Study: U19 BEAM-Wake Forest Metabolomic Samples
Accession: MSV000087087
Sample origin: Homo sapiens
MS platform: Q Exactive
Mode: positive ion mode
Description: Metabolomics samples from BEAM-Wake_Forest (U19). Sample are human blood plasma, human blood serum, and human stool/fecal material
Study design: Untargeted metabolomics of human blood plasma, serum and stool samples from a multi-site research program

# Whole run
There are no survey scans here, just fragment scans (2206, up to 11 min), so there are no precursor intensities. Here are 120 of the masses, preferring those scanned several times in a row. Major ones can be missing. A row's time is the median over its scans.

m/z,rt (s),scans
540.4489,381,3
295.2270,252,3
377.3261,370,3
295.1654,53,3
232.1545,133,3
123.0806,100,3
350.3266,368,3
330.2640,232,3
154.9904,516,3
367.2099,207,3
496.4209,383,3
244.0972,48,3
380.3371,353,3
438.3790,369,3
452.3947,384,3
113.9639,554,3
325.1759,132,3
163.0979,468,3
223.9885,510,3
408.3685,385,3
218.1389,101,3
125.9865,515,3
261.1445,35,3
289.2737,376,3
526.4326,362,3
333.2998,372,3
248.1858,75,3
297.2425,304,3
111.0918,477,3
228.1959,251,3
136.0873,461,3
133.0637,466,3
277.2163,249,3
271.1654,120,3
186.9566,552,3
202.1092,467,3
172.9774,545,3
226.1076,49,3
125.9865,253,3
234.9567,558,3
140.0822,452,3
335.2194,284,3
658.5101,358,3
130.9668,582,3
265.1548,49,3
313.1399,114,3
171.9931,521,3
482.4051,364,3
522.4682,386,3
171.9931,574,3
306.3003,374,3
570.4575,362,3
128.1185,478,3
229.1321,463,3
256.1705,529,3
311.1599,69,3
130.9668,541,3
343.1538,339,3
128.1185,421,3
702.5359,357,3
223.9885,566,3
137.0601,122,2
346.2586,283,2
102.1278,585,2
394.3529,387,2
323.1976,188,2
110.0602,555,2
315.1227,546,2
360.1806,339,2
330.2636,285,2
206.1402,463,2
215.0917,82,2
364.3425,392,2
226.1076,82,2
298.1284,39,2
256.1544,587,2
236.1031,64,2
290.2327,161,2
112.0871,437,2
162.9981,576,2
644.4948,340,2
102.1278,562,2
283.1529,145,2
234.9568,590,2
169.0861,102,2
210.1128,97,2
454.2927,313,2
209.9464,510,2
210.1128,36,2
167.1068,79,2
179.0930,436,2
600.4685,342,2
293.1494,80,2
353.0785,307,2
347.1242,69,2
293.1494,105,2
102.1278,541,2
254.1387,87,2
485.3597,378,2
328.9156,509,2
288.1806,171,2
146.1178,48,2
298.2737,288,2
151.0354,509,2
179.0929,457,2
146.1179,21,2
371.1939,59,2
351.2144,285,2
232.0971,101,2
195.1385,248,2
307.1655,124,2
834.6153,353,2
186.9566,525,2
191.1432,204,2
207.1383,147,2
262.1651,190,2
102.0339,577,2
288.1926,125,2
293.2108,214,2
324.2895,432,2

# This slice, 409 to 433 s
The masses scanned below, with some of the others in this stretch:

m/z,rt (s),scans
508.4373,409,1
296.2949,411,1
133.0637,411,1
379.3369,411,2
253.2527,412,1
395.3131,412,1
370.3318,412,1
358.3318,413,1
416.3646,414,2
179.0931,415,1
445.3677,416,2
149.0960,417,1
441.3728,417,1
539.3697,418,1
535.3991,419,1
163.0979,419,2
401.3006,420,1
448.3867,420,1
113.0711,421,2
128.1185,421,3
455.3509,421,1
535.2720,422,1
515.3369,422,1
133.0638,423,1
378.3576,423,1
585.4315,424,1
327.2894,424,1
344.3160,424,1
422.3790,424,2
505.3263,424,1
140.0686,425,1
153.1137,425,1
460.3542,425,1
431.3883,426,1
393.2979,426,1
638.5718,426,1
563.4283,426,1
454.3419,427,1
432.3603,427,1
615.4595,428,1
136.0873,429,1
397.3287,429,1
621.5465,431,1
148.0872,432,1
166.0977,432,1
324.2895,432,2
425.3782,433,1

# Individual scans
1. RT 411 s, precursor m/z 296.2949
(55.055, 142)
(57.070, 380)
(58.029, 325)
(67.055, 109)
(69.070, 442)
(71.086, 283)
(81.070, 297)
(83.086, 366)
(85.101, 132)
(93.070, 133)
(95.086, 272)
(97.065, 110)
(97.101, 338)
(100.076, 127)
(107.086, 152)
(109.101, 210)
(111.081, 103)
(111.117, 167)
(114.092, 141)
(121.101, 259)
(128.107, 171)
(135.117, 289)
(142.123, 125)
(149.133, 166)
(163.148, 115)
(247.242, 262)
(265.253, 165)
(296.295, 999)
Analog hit: FA 18:1 amide | [M+H]+ | delta +14.0157 | +CH2. That gives C19H37NO ([M+H]+). Probably one more CH2 (methylated form or homolog); the site is not known.
Annotated peaks: m/z 296.295 precursor; m/z 265.253 C18H33O+ (CH5N lost); m/z 247.242 C18H31+; m/z 149.133 C11H17+; m/z 142.123 C8H16NO+; m/z 135.117 C10H15+; m/z 128.107 C7H14NO+; m/z 121.101 C9H13+; m/z 114.092 C6H12NO+; m/z 111.117 C8H15+; m/z 111.081 C7H11O+; m/z 109.101 C8H13+; m/z 107.086 C8H11+; m/z 100.076 C5H10NO+; m/z 97.101 C7H13+; m/z 97.065 C6H9O+; m/z 95.086 C7H11+; m/z 93.070 C7H9+; m/z 85.101 C6H13+; m/z 83.086 C6H11+; m/z 81.070 C6H9+; m/z 71.086 C5H11+; m/z 69.070 C5H9+; m/z 67.055 C5H7+; m/z 57.070 C4H9+; m/z 55.055 C4H7+

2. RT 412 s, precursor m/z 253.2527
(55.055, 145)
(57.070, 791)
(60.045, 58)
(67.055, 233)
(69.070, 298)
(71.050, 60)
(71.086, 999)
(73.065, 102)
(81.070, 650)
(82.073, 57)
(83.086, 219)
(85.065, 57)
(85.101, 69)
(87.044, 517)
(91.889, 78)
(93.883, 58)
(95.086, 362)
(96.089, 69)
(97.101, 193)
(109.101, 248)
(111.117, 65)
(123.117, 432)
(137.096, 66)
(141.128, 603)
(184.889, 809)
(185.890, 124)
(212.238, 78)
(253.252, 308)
Ion formula C17H33O+; adduct and structure open. Likely class: Fatty Acyls.
Annotated peaks: m/z 253.252 precursor; m/z 141.128 C9H17O+; m/z 123.117 C9H15+; m/z 111.117 C8H15+; m/z 109.101 C8H13+; m/z 97.101 C7H13+; m/z 95.086 C7H11+; m/z 85.101 C6H13+; m/z 85.065 C5H9O+; m/z 83.086 C6H11+; m/z 81.070 C6H9+; m/z 73.065 C4H9O+; m/z 71.086 C5H11+; m/z 71.050 C4H7O+; m/z 69.070 C5H9+; m/z 67.055 C5H7+; m/z 57.070 C4H9+; m/z 55.055 C4H7+

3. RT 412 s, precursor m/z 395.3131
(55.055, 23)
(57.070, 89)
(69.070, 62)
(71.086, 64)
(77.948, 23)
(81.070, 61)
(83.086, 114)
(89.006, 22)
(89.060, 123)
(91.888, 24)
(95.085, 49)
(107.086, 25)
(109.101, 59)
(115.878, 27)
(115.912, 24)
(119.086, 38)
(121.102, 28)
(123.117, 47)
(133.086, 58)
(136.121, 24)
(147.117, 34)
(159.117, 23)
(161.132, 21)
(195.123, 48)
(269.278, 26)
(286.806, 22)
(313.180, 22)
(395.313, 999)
By mass alone: 161.132 C12H17+, 159.117 C12H15+, 147.117 C11H15+, 133.086 C6H13O3+, 123.117 C9H15+, 121.102 C9H13+, 119.086 C9H11+, 109.101 C8H13+, 107.086 C8H11+, 95.085 C7H11+, 89.060 C4H9O2+, 83.086 C6H11+, 81.070 C6H9+, 71.086 C5H11+, 69.070 C5H9+, 57.070 C4H9+, 55.055 C4H7+. Often a marker: 133.086 (polyethylene glycol unit), 89.060 (polyethylene glycol unit); isomers are possible.

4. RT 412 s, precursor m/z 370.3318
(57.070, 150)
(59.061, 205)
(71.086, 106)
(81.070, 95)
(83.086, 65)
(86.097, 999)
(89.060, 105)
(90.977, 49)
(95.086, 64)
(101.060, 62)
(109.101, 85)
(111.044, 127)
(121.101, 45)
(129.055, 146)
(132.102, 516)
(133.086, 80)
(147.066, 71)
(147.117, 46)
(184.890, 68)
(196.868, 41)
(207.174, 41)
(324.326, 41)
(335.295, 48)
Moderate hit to Leu-C16:0, CC(C)CC(NC(=O)CCCCCCCCCCCCCCC)C(=O)O; C22H43NO3 as [M+H]+. The formula is firmer than the structure. Chain isomers are possible.
Annotated peaks: m/z 324.326 C21H42NO+ (CH2O2 lost); m/z 147.117 C11H15+; m/z 132.102 C6H14NO2+; m/z 109.101 C8H13+; m/z 95.086 C7H11+; m/z 86.097 C5H12N+; m/z 83.086 C6H11+; m/z 81.070 C6H9+; m/z 71.086 C5H11+; m/z 57.070 C4H9+

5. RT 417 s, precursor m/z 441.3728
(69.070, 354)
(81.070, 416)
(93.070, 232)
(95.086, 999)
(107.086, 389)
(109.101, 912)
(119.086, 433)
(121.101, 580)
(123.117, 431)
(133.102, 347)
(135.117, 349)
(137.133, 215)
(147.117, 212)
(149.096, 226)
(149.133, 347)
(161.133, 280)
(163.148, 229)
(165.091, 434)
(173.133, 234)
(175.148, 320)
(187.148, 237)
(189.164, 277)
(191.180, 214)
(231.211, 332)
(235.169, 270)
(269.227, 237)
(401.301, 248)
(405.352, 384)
C30H49O2+; most likely C30H48O2 as [M+H]+. No structure assigned. Likely class: Prenol lipids.
Chance of each structure for C30H48O2 [M+H]+: allobetulone, CC1(C)CCC23CCC4(C)C(CCC5C6(C)CCC(=O)C(C)(C)C6CCC54C)C2C1OC3: 8%; Canophyllal, CC1C(=O)CCC2C1(C)CCC1C2(C)CCC2(C)C3CC(C)(C)CCC3(C=O)CCC12C: 6%; not listed: 86%
Annotated peaks: m/z 405.352 C30H45+ (2 H2O lost); m/z 269.227 C20H29+; m/z 235.169 C15H23O2+; m/z 231.211 C17H27+; m/z 191.180 C14H23+; m/z 189.164 C14H21+; m/z 187.148 C14H19+; m/z 175.148 C13H19+; m/z 173.133 C13H17+; m/z 165.091 C10H13O2+; m/z 163.148 C12H19+; m/z 161.133 C12H17+; m/z 149.133 C11H17+; m/z 149.096 C10H13O+; m/z 147.117 C11H15+; m/z 137.133 C10H17+; m/z 135.117 C10H15+; m/z 133.102 C10H13+; m/z 123.117 C9H15+; m/z 121.101 C9H13+; m/z 119.086 C9H11+; m/z 109.101 C8H13+; m/z 107.086 C8H11+; m/z 95.086 C7H11+; m/z 93.070 C7H9+; m/z 81.070 C6H9+; m/z 69.070 C5H9+

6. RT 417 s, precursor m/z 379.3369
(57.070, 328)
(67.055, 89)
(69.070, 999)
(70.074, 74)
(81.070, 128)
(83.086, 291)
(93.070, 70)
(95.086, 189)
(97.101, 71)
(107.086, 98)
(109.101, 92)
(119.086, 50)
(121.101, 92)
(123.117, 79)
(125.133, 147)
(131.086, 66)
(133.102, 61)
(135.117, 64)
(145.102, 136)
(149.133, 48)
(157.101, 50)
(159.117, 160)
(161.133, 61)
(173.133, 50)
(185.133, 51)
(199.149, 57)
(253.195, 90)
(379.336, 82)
Ion formula C28H43+; adduct and structure open. Likely class: Steroids and steroid derivatives.
Chance of each structure: Ergosterol, CC(C)C(C)C=CC(C)C1CCC2C3=CC=C4CC(O)CCC4(C)C3CCC21C as [M+H-H2O]+: 26%; CC(C)C(C)C=CC(C)C1CCC2C3C(O)C=C4CC(O)CCC4(C)C3CCC12C as [M+H-2H2O]+: 8%; CC1=C(C=CC2=CCCC3(C)C2CCC3C(C)C=CC(C)C(C)C)CC(O)CC1 as [M+H-H2O]+: 4%; ergosta-7,22-diene-3beta,6beta-diol, CC(C)C(C)C=CC(C)C1CCC2C3=CC(O)C4CC(O)CCC4(C)C3CCC21C as [M+H-2H2O]+: 3%; not listed: 59%
Annotated peaks: m/z 379.336 precursor; m/z 253.195 C19H25+; m/z 199.149 C15H19+; m/z 185.133 C14H17+; m/z 173.133 C13H17+; m/z 161.133 C12H17+; m/z 159.117 C12H15+; m/z 157.101 C12H13+; m/z 149.133 C11H17+; m/z 145.102 C11H13+; m/z 135.117 C10H15+; m/z 133.102 C10H13+; m/z 131.086 C10H11+; m/z 125.133 C9H17+; m/z 123.117 C9H15+; m/z 121.101 C9H13+; m/z 119.086 C9H11+; m/z 109.101 C8H13+; m/z 107.086 C8H11+; m/z 97.101 C7H13+; m/z 95.086 C7H11+; m/z 93.070 C7H9+; m/z 83.086 C6H11+; m/z 81.070 C6H9+; m/z 69.070 C5H9+; m/z 67.055 C5H7+; m/z 57.070 C4H9+

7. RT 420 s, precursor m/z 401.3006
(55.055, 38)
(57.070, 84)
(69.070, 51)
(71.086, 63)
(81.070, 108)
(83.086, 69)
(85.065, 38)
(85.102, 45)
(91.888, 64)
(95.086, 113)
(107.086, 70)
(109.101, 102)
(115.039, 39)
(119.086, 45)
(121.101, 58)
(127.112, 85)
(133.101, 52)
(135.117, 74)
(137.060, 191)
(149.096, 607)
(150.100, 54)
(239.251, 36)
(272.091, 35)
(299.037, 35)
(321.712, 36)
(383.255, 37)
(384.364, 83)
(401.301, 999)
By mass alone: 149.096 C10H13O+, 137.060 C8H9O2+, 135.117 C10H15+, 133.101 C10H13+, 127.112 C8H15O+, 121.101 C9H13+, 119.086 C9H11+, 115.039 C5H7O3+, 109.101 C8H13+, 107.086 C8H11+, 95.086 C7H11+, 85.102 C6H13+, 85.065 C5H9O+, 83.086 C6H11+, 81.070 C6H9+, 71.086 C5H11+, 69.070 C5H9+, 57.070 C4H9+, 55.055 C4H7+. Candidate ion formulas, none certain: C21H41N2O5+ 0.49.

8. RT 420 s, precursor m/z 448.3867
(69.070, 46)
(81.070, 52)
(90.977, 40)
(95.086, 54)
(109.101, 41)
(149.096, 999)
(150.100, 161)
By mass alone: 149.096 C10H13O+, 95.086 C7H11+, 81.070 C6H9+.

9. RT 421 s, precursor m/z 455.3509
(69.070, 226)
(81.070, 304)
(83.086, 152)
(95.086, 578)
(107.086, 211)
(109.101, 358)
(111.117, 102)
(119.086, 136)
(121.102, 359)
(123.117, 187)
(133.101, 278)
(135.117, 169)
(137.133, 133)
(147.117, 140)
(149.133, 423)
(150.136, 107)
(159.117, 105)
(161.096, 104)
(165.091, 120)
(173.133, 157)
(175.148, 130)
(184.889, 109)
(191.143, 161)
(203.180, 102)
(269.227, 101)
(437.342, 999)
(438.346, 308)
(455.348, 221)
C30H47O3+; most likely C30H46O3 as [M+H]+. No structure assigned.
Annotated peaks: m/z 455.348 precursor; m/z 437.342 C30H45O2+ (H2O lost); m/z 269.227 C20H29+; m/z 203.180 C15H23+; m/z 191.143 C13H19O+; m/z 175.148 C13H19+; m/z 173.133 C13H17+; m/z 165.091 C10H13O2+; m/z 161.096 C11H13O+; m/z 159.117 C12H15+; m/z 149.133 C11H17+; m/z 147.117 C11H15+; m/z 137.133 C10H17+; m/z 135.117 C10H15+; m/z 133.101 C10H13+; m/z 123.117 C9H15+; m/z 121.102 C9H13+; m/z 119.086 C9H11+; m/z 111.117 C8H15+; m/z 109.101 C8H13+; m/z 107.086 C8H11+; m/z 95.086 C7H11+; m/z 83.086 C6H11+; m/z 81.070 C6H9+; m/z 69.070 C5H9+

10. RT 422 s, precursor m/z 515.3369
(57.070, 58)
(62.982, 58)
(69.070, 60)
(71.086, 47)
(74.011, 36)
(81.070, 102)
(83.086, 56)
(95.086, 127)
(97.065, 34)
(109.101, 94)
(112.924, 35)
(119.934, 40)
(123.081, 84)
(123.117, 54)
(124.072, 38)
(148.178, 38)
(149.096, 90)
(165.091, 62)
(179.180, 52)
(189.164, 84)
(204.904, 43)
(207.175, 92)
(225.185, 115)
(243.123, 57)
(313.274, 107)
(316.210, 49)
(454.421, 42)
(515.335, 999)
Tentative composition C31H47O6+.
Annotated peaks: m/z 515.335 precursor; m/z 313.274 C19H37O3+; m/z 243.123 C12H19O5+; m/z 225.185 C14H25O2+; m/z 207.175 C14H23O+; m/z 189.164 C14H21+; m/z 179.180 C13H23+; m/z 165.091 C10H13O2+; m/z 149.096 C10H13O+; m/z 123.117 C9H15+; m/z 123.081 C8H11O+; m/z 109.101 C8H13+; m/z 97.065 C6H9O+; m/z 95.086 C7H11+; m/z 83.086 C6H11+; m/z 81.070 C6H9+; m/z 71.086 C5H11+; m/z 69.070 C5H9+; m/z 57.070 C4H9+

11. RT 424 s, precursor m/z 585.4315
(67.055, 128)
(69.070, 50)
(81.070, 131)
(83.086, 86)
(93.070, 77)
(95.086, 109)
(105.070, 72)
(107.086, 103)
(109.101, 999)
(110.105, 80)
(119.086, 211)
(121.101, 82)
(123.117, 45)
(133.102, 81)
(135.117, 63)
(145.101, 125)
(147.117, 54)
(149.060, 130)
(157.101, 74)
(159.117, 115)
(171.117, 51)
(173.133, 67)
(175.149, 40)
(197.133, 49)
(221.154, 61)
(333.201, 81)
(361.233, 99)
[M+H]+ of C40H56O3; a weak lead is Antheraxanthin, CC(C=CC=C(C)C=CC1=C(C)CC(O)CC1(C)C)=CC=CC=C(C)C=CC=C(C)C=CC12OC1(C)CC(O)CC2(C)C or something close to it. Likely class: Prenol lipids.
Annotated peaks: m/z 221.154 C14H21O2+; m/z 197.133 C15H17+; m/z 175.149 C13H19+; m/z 173.133 C13H17+; m/z 171.117 C13H15+; m/z 159.117 C12H15+; m/z 157.101 C12H13+; m/z 149.060 C9H9O2+; m/z 147.117 C11H15+; m/z 145.101 C11H13+; m/z 135.117 C10H15+; m/z 133.102 C10H13+; m/z 123.117 C9H15+; m/z 121.101 C9H13+; m/z 119.086 C9H11+; m/z 109.101 C8H13+; m/z 107.086 C8H11+; m/z 105.070 C8H9+; m/z 95.086 C7H11+; m/z 93.070 C7H9+; m/z 83.086 C6H11+; m/z 81.070 C6H9+; m/z 69.070 C5H9+; m/z 67.055 C5H7+

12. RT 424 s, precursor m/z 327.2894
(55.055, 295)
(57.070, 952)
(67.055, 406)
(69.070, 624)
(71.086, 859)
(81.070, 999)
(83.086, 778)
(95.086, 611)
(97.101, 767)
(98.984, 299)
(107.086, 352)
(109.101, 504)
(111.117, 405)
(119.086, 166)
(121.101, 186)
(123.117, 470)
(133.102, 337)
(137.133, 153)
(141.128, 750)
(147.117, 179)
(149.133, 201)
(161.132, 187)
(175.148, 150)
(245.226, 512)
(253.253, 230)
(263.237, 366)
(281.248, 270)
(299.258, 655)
Ion formula C20H39O3+; adduct and structure open.
Annotated peaks: m/z 299.258 C18H35O3+ (C2H4 lost); m/z 281.248 C18H33O2+ (C2H6O lost); m/z 263.237 C18H31O+; m/z 253.253 C17H33O+ (C3H6O2 lost); m/z 245.226 C18H29+; m/z 175.148 C13H19+; m/z 161.132 C12H17+; m/z 149.133 C11H17+; m/z 147.117 C11H15+; m/z 141.128 C9H17O+; m/z 137.133 C10H17+; m/z 133.102 C10H13+; m/z 123.117 C9H15+; m/z 121.101 C9H13+; m/z 119.086 C9H11+; m/z 111.117 C8H15+; m/z 109.101 C8H13+; m/z 107.086 C8H11+; m/z 97.101 C7H13+; m/z 95.086 C7H11+; m/z 83.086 C6H11+; m/z 81.070 C6H9+; m/z 71.086 C5H11+; m/z 69.070 C5H9+; m/z 67.055 C5H7+; m/z 57.070 C4H9+; m/z 55.055 C4H7+

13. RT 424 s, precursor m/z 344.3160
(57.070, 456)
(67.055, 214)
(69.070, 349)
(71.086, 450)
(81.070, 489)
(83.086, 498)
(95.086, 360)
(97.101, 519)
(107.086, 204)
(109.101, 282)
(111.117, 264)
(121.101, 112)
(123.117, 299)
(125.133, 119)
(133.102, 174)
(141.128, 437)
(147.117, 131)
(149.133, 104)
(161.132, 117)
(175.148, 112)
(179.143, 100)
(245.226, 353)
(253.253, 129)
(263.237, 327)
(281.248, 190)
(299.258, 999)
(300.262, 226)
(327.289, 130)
Ion formula C20H42NO3+; adduct and structure open.
Annotated peaks: m/z 327.289 C20H39O3+ (NH3 lost); m/z 299.258 C18H35O3+ (C2H7N lost); m/z 281.248 C18H33O2+; m/z 263.237 C18H31O+; m/z 253.253 C17H33O+ (C3H9NO2 lost); m/z 245.226 C18H29+; m/z 179.143 C12H19O+; m/z 175.148 C13H19+; m/z 161.132 C12H17+; m/z 149.133 C11H17+; m/z 147.117 C11H15+; m/z 141.128 C9H17O+; m/z 133.102 C10H13+; m/z 125.133 C9H17+; m/z 123.117 C9H15+; m/z 121.101 C9H13+; m/z 111.117 C8H15+; m/z 109.101 C8H13+; m/z 107.086 C8H11+; m/z 97.101 C7H13+; m/z 95.086 C7H11+; m/z 83.086 C6H11+; m/z 81.070 C6H9+; m/z 71.086 C5H11+; m/z 69.070 C5H9+; m/z 67.055 C5H7+; m/z 57.070 C4H9+

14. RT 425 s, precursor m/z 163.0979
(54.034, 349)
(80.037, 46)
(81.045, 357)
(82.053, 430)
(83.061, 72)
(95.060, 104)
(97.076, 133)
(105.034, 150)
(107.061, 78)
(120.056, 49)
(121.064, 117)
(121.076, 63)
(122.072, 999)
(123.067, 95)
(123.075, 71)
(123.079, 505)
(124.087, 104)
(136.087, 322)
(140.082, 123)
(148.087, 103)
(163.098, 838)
Ion formula C8H11N4+; adduct and structure open.
Annotated peaks: m/z 163.098 precursor; m/z 136.087 C7H10N3+ (HCN lost); m/z 124.087 C6H10N3+ (C2HN lost); m/z 123.079 C6H9N3+•; m/z 123.067 C5H7N4+ (C3H4 lost); m/z 122.072 C6H8N3+ (C2H3N lost); m/z 121.076 C7H9N2+ (CH2N2 lost); m/z 121.064 C6H7N3+•; m/z 120.056 C6H6N3+ (C2H5N lost); m/z 107.061 C6H7N2+ (C2H4N2 lost); m/z 97.076 C5H9N2+ (C3H2N2 lost); m/z 95.060 C5H7N2+ (C3H4N2 lost); m/z 83.061 C4H7N2+ (C4H4N2 lost); m/z 81.045 C4H5N2+ (C4H6N2 lost); m/z 54.034 C3H4N+

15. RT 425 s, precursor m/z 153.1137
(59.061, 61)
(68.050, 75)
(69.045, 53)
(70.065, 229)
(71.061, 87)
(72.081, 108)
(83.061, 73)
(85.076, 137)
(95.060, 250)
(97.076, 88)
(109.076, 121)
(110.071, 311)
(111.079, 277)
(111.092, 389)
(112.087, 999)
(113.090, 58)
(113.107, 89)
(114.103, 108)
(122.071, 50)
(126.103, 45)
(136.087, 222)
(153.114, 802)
Ion formula C7H13N4+; adduct and structure open.
Annotated peaks: m/z 153.114 precursor; m/z 136.087 C7H10N3+ (NH3 lost); m/z 126.103 C6H12N3+ (HCN lost); m/z 122.071 C6H8N3+ (CH5N lost); m/z 114.103 C5H12N3+ (C2HN lost); m/z 113.107 C6H13N2+ (CN2 lost); m/z 112.087 C5H10N3+ (C2H3N lost); m/z 111.092 C6H11N2+ (CH2N2 lost); m/z 110.071 C5H8N3+ (C2H5N lost); m/z 109.076 C6H9N2+ (CH4N2 lost); m/z 97.076 C5H9N2+ (C2H4N2 lost); m/z 95.060 C5H7N2+ (C2H6N2 lost); m/z 85.076 C4H9N2+ (C3H4N2 lost); m/z 83.061 C4H7N2+ (C3H6N2 lost); m/z 72.081 C4H10N+ (C3H3N3 lost); m/z 71.061 C3H7N2+ (C4H6N2 lost); m/z 70.065 C4H8N+ (C3H5N3 lost); m/z 69.045 C3H5N2+ (C4H8N2 lost); m/z 68.050 C4H6N+ (C3H7N3 lost); m/z 59.061 C2H7N2+ (C5H6N2 lost)

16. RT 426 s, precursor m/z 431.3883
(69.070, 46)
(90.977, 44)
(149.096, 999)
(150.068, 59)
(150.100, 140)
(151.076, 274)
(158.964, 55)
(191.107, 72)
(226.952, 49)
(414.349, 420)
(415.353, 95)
Tentative composition C29H51O2+. Likely class: Prenol lipids.
Annotated peaks: m/z 191.107 C12H15O2+; m/z 151.076 C9H11O2+; m/z 149.096 C10H13O+; m/z 69.070 C5H9+

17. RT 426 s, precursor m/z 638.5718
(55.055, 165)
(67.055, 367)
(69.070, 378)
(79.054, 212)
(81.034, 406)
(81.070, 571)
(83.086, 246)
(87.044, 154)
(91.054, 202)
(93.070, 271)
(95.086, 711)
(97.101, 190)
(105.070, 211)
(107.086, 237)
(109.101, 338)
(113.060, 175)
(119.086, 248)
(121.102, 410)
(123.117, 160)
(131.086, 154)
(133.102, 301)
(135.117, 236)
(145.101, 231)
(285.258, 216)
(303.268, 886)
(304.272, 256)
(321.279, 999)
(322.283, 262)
Tentative composition C39H76NO5+. This ion alone may not settle the call.
Annotated peaks: m/z 321.279 C21H37O2+; m/z 303.268 C21H35O+; m/z 285.258 C21H33+; m/z 145.101 C11H13+; m/z 135.117 C10H15+; m/z 133.102 C10H13+; m/z 131.086 C10H11+; m/z 123.117 C9H15+; m/z 121.102 C9H13+; m/z 119.086 C9H11+; m/z 113.060 C6H9O2+; m/z 109.101 C8H13+; m/z 107.086 C8H11+; m/z 105.070 C8H9+; m/z 97.101 C7H13+; m/z 95.086 C7H11+; m/z 93.070 C7H9+; m/z 91.054 C7H7+; m/z 87.044 C4H7O2+; m/z 83.086 C6H11+; m/z 81.070 C6H9+; m/z 81.034 C5H5O+; m/z 79.054 C6H7+; m/z 69.070 C5H9+; m/z 67.055 C5H7+; m/z 55.055 C4H7+

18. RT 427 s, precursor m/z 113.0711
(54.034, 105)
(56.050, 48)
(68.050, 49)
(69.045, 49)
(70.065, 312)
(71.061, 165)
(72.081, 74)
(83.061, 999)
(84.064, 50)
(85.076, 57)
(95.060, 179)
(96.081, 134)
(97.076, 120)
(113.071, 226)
C5H9N2O+; most likely C5H8N2O as [M+H]+. No structure assigned.
Annotated peaks: m/z 113.071 precursor; m/z 95.060 C5H7N2+ (H2O lost); m/z 85.076 C4H9N2+ (CO lost); m/z 83.061 C4H7N2+ (CH2O lost); m/z 71.061 C3H7N2+ (C2H2O lost); m/z 70.065 C4H8N+ (HNCO lost); m/z 69.045 C3H5N2+ (C2H4O lost); m/z 68.050 C4H6N+ (CH3NO lost); m/z 56.050 C3H6N+ (C2H3NO lost); m/z 54.034 C3H4N+ (C2H5NO lost)

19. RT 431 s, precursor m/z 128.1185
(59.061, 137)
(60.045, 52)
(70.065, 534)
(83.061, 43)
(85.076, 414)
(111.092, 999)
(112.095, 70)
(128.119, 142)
Ion formula C6H14N3+; adduct and structure open.
Chance of each structure for C6H13N3 [M+H]+: 2-(2-methyl-4,5-dihydroimidazol-1-yl)ethanamine, CC1=NCCN1CCN: 10%; not listed: 90%
Annotated peaks: m/z 128.119 precursor; m/z 111.092 C6H11N2+ (NH3 lost); m/z 85.076 C4H9N2+ (C2H5N lost); m/z 83.061 C4H7N2+ (C2H7N lost); m/z 70.065 C4H8N+ (C2H6N2 lost); m/z 59.061 C2H7N2+ (C4H7N lost)

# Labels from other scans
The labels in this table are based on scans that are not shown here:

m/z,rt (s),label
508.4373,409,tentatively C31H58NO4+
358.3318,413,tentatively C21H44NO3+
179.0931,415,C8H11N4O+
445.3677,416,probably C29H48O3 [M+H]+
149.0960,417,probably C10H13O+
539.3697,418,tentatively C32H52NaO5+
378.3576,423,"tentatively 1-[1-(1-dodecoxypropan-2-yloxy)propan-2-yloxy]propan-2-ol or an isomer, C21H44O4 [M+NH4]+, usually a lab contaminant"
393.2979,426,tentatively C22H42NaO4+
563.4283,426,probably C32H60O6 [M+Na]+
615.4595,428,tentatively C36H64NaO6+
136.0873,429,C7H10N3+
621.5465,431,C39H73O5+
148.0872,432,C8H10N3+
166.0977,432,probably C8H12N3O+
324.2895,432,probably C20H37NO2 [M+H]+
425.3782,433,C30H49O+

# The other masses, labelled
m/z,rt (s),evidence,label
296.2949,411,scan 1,probably C19H37NO [M+H]+
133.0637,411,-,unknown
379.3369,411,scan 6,C28H43+
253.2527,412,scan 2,C17H33O+
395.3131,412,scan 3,unknown
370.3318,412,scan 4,"tentatively Leu-C16:0 or an isomer, C22H43NO3 [M+H]+"
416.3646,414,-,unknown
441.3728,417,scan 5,probably C30H48O2 [M+H]+
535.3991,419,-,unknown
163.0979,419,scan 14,C8H11N4+
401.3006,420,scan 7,unknown
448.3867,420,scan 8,unknown
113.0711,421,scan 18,probably C5H8N2O [M+H]+
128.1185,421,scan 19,C6H14N3+
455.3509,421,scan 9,probably C30H46O3 [M+H]+
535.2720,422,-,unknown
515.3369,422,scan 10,tentatively C31H47O6+
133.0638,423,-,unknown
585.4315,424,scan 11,"tentatively Antheraxanthin or an isomer, C40H56O3 [M+H]+"
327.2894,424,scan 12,C20H39O3+
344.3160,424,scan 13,C20H42NO3+
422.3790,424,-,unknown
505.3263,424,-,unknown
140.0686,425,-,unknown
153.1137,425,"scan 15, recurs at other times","C7H13N4+ (perhaps background, or a peak's tail)"
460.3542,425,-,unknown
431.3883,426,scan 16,tentatively C29H51O2+
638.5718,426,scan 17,tentatively C39H76NO5+
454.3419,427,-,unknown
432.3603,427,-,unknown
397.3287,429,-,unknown